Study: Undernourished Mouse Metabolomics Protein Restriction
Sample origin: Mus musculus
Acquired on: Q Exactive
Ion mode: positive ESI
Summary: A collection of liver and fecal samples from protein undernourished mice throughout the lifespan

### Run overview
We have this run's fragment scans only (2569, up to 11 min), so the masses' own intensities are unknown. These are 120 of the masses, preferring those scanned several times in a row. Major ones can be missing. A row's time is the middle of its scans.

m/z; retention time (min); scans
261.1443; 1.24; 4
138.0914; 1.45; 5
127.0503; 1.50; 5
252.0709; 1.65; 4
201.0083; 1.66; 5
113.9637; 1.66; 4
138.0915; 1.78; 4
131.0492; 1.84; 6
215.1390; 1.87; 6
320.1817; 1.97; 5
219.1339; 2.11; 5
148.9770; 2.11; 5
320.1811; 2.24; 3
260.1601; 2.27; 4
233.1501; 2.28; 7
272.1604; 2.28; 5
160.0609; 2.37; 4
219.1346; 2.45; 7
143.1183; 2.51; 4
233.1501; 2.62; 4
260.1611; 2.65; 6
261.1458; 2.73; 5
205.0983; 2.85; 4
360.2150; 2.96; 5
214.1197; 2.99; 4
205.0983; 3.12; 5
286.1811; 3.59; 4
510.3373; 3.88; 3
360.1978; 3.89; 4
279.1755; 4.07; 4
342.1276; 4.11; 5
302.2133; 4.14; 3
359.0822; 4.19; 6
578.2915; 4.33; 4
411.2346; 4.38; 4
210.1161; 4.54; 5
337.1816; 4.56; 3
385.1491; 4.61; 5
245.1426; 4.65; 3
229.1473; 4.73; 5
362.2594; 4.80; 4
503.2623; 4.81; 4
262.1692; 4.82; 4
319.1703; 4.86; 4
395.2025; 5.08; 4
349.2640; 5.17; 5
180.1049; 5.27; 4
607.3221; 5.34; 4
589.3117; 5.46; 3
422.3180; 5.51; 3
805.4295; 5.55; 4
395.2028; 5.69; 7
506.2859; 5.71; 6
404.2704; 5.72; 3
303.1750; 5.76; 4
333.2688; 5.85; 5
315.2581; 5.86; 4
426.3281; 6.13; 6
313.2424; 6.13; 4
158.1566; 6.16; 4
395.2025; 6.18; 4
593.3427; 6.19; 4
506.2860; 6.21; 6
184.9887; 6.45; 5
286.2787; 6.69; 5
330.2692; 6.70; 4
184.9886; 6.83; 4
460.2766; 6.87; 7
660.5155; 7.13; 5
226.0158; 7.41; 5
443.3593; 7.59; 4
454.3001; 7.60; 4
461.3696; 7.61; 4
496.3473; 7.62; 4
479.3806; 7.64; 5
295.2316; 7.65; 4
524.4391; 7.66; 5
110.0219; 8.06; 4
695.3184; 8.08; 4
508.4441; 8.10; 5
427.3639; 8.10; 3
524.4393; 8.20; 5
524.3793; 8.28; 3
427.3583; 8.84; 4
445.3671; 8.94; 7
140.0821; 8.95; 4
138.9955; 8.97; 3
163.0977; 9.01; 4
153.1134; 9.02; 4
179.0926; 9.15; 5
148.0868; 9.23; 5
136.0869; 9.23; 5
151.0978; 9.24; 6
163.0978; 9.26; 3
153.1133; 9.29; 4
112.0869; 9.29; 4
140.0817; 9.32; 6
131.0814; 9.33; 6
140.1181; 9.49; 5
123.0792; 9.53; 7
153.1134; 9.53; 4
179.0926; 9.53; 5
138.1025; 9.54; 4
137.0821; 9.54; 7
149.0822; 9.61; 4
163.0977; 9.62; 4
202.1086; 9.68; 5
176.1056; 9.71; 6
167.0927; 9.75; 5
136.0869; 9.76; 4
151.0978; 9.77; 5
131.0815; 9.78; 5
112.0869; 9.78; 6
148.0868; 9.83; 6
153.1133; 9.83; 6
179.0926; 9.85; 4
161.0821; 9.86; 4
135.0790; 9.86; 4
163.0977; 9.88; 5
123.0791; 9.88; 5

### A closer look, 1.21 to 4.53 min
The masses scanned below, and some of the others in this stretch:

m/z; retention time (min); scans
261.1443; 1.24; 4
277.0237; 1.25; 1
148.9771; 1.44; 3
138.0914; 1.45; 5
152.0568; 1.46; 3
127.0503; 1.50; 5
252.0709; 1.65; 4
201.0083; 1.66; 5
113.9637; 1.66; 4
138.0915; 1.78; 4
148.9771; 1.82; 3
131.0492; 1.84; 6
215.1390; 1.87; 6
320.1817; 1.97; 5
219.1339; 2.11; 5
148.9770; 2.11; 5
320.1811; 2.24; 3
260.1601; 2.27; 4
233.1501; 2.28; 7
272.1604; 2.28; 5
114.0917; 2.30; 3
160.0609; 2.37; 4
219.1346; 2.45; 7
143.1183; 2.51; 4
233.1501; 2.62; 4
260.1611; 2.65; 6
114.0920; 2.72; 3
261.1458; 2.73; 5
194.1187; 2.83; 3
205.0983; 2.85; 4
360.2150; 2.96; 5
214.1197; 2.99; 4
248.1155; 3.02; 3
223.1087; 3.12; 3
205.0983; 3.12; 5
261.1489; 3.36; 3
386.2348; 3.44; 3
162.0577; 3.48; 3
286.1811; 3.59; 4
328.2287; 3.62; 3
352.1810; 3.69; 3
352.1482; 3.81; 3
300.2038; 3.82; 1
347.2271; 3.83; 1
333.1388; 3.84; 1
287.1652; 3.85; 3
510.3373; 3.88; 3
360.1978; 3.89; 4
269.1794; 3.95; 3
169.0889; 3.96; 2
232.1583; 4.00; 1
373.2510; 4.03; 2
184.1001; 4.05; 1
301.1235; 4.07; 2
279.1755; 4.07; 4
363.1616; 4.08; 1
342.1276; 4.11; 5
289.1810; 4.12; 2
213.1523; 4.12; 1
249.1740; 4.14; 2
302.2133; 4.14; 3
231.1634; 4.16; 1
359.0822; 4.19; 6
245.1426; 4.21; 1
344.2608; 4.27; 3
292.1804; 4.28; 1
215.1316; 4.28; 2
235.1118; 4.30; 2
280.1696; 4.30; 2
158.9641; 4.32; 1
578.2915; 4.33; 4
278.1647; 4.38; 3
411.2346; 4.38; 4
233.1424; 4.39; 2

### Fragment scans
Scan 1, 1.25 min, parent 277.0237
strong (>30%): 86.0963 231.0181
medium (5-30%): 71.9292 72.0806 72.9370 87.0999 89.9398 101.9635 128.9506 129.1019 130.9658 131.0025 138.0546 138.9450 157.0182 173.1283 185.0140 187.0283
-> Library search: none. Formula: undetermined. Precursor loses CH2O2 to 231.0181. Fragments with one fitting formula: 72.0806 C4H10N+.

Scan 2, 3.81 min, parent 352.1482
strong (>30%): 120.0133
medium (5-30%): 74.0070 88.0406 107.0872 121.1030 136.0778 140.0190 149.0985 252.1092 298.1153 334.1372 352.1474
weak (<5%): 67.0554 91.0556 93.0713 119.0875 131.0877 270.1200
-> Ion formula probably C17H20F2N3O3+. A better scan would help confirm this. Estimated probability 0.69.
Peak assignments: 107.0872 = C5H12FO+; 121.1030 = C6H14FO+; 298.1153 = C17H14F2N3+ (loss of 3 H2O); 334.1372 = C17H18F2N3O2+ (loss of H2O); 352.1474 = precursor

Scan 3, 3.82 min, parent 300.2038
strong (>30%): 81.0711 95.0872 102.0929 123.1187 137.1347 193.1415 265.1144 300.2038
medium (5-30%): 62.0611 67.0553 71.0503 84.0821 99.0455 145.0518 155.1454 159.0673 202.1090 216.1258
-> Ion formula probably C12H30NO7+. The call may need more than this one scan. Much of the strong signal is not assigned to this ion.

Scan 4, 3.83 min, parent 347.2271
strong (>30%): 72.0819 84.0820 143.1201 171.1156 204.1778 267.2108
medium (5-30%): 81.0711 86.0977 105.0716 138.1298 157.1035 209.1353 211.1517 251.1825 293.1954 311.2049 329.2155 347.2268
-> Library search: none. Formula: undetermined. Precursor loses H2O to 329.2155, 2 H2O to 311.2049, 3 H2O to 293.1954.

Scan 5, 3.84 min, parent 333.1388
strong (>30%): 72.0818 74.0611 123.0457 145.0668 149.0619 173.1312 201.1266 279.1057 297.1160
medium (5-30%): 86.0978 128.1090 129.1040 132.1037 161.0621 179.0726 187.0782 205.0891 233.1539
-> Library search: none. Formula: undetermined. Precursor loses 2 H2O to 297.1160, 3 H2O to 279.1057.

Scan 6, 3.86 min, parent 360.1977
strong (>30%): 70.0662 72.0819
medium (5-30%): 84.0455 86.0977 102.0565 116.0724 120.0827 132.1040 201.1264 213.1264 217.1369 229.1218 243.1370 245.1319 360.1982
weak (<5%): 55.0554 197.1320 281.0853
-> Ion formula probably C16H30N3O4S+. A better scan would help confirm this.

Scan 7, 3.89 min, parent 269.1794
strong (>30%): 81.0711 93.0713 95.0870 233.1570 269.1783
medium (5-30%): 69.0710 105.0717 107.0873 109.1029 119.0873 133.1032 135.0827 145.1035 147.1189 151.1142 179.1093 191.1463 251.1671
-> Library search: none. Formula: undetermined. Precursor loses 2 H2O to 233.1570.

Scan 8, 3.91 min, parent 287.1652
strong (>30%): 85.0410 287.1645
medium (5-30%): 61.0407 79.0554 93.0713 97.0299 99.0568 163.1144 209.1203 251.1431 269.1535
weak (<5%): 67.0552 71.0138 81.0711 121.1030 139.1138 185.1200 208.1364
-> Ion formula probably C18H23O3+. The call may need more than this one scan. Much of the strong signal is not assigned to this ion.

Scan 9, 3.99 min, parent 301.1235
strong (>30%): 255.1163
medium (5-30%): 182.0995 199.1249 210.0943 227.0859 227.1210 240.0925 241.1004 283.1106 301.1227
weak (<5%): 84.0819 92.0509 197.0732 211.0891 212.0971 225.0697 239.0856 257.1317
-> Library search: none. Tentative formulas, best first: C13H21N2O4S+ 0.17.

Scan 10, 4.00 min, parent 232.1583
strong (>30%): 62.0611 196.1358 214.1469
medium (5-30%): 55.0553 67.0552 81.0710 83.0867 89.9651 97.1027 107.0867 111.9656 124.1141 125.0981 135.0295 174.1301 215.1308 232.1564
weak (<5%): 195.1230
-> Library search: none. Formula: undetermined. Precursor loses H2O to 214.1469. Fragments with one fitting formula: 67.0552 C5H7+.

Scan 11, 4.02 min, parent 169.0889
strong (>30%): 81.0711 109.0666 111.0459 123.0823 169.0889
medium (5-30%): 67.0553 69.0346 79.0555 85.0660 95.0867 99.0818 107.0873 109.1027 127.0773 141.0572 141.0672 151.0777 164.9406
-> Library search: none. Formula: undetermined. Precursor loses H2O to 151.0777, C2H2O to 127.0773, CH2O2 to 123.0823, C2H4O2 to 109.0666.

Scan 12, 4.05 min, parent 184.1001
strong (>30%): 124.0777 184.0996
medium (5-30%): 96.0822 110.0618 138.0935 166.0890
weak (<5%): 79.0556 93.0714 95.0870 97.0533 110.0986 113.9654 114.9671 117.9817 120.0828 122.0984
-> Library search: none. Formula: undetermined. Precursor loses H2O to 166.0890, CH2O2 to 138.0935, C2H4O2 to 124.0777.

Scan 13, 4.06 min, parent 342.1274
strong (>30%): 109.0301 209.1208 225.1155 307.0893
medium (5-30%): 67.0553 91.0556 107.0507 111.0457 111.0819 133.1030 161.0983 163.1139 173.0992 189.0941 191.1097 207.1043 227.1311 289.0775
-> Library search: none. Tentative formulas, best first: C18H20N3O2S+ 0.78. Top candidate: [M+H]+ of C18H19N3O2S. Assuming C18H20N3O2S+: assigned product ions: 307.0893 C18H15N2OS+, 289.0775 C18H13N2S+. Precursor loses H2O + NH3 to 307.0893.

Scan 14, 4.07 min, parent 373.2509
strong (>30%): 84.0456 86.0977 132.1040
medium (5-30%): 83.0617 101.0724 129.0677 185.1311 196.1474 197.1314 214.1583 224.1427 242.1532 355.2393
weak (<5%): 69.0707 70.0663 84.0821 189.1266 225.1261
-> Ion formula probably C22H33N2O3+.

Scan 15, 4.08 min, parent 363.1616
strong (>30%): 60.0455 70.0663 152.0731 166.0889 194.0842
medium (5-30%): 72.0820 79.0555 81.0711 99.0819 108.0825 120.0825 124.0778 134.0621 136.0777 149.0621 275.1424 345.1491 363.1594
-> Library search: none. Formula: undetermined. Precursor loses H2O to 345.1491.

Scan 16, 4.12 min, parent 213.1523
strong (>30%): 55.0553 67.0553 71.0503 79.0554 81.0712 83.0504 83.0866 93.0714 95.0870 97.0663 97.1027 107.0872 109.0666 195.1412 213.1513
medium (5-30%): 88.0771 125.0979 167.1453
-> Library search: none. Formula: undetermined. Precursor loses H2O to 195.1412.

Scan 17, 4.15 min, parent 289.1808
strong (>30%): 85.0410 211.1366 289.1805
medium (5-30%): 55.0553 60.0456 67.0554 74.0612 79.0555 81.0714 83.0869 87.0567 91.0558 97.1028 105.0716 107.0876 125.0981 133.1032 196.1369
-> Ion formula probably C18H25O3+. The call may need more than this one scan. Much of the strong signal is not assigned to this ion.

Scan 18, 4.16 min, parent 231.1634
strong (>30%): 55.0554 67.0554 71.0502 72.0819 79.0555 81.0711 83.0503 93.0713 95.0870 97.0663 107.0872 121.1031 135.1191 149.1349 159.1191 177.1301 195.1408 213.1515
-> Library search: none. Formula: undetermined. Precursor loses H2O to 213.1515, 2 H2O to 195.1408.

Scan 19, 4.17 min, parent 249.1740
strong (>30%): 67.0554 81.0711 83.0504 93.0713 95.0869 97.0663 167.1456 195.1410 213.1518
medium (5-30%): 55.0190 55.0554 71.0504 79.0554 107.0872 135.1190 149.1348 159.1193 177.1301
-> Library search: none. Formula: undetermined. Precursor loses 2 H2O to 213.1518, 3 H2O to 195.1410.

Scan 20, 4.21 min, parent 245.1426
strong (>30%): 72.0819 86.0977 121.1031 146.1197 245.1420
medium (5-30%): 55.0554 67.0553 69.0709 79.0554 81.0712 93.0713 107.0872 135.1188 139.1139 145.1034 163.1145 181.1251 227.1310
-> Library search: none. Formula: undetermined. Precursor loses H2O to 227.1310. Fragments with one fitting formula: 69.0709 C5H9+.

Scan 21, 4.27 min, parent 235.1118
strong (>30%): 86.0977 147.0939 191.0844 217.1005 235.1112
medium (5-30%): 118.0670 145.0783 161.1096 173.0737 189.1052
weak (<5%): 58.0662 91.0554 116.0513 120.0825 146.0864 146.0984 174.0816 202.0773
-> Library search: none. Tentative formulas, best first: C9H19N2O3S+ 0.27. Precursor loses H2O to 217.1005, CH2O2 to 189.1052.

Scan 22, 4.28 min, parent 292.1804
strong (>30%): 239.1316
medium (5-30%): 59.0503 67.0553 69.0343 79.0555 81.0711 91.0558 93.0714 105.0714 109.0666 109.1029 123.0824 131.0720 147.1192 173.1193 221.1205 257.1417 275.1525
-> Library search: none. Formula: undetermined. Precursor loses H2O + NH3 to 257.1417. Fragments with one fitting formula: 69.0343 C4H5O+.

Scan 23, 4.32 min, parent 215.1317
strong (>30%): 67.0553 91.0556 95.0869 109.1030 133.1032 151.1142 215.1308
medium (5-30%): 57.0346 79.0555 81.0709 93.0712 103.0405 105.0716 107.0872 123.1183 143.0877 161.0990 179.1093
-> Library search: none. Formula: undetermined. Precursor loses 2 H2O to 179.1093, 3 H2O to 161.0990.

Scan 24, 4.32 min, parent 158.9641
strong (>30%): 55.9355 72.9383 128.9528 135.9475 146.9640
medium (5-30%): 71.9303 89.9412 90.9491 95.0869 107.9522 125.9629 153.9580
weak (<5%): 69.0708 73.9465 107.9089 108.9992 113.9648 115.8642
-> Reads as salt cluster ion. Estimated probability 0.80.

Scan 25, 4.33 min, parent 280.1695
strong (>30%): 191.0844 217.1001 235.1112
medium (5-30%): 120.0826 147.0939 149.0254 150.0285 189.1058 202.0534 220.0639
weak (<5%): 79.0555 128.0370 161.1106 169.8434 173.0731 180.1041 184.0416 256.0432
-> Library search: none. Tentative formulas, best first: C19H22NO+ 0.95. Top candidate: [M+H]+ of C19H21NO. Assuming C19H22NO+: fragments: 235.1112 C17H15O+, 217.1001 C17H13+, 191.0844 C15H11+. Precursor loses C2H7N to 235.1112.

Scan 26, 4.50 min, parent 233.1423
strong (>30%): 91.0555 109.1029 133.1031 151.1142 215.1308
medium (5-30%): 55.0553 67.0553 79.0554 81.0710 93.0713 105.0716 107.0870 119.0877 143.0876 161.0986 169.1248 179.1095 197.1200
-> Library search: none. Formula: undetermined. Precursor loses H2O to 215.1308, 3 H2O to 179.1095.

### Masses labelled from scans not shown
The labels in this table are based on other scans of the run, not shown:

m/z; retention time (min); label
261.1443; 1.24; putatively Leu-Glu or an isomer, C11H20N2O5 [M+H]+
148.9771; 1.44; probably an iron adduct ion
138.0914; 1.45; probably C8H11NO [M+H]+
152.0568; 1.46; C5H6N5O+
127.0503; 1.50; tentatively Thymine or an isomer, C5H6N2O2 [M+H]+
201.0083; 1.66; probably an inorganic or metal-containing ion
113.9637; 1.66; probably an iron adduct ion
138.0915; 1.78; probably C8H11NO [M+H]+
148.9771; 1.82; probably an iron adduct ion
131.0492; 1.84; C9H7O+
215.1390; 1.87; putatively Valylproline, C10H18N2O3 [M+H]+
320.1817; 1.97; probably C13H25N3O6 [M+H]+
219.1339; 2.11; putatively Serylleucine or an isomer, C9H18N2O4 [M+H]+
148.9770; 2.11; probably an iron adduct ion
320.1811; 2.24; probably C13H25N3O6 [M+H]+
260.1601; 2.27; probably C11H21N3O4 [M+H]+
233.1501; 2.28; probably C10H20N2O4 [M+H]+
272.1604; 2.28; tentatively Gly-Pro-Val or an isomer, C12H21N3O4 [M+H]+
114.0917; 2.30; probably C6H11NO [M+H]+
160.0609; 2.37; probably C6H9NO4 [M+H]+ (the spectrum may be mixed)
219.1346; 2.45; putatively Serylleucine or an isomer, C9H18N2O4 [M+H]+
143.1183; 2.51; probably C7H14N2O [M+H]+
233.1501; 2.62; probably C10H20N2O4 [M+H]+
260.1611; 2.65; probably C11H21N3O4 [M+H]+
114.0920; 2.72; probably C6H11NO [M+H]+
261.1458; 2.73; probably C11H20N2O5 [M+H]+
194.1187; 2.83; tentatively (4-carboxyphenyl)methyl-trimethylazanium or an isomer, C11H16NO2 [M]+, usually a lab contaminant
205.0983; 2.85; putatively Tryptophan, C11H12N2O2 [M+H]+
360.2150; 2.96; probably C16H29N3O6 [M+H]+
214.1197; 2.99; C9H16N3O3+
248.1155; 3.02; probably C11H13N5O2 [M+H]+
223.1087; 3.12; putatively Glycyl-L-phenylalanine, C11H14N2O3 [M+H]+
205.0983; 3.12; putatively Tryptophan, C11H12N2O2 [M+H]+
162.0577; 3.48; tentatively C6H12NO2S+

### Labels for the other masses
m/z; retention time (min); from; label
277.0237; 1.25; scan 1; unknown
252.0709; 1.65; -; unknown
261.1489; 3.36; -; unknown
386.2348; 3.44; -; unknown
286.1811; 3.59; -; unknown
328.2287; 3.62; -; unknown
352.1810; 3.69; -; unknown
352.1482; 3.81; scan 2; tentatively C17H20F2N3O3+
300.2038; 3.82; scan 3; tentatively C12H30NO7+ (the spectrum may be mixed)
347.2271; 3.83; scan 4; unknown
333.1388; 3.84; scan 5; unknown
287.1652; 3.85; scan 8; tentatively C18H23O3+ (the spectrum may be mixed)
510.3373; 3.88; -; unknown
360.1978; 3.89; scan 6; tentatively C16H30N3O4S+
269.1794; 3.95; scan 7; unknown
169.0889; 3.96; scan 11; unknown
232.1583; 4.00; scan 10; unknown
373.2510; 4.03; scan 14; tentatively C22H33N2O3+
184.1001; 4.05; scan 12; unknown
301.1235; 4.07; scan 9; unknown
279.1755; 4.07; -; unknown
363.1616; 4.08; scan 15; unknown
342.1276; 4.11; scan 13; unknown
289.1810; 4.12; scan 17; tentatively C18H25O3+ (the spectrum may be mixed)
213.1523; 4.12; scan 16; unknown
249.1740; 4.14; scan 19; unknown
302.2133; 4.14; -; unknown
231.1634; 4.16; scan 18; unknown
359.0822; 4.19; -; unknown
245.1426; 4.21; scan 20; unknown
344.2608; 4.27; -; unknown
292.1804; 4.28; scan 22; unknown
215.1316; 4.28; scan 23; unknown
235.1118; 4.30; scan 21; unknown
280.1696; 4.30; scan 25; unknown
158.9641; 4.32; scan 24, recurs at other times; probably a salt cluster ion (perhaps background, or a peak's tail)
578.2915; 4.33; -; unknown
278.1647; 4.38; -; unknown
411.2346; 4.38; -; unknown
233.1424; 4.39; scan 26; unknown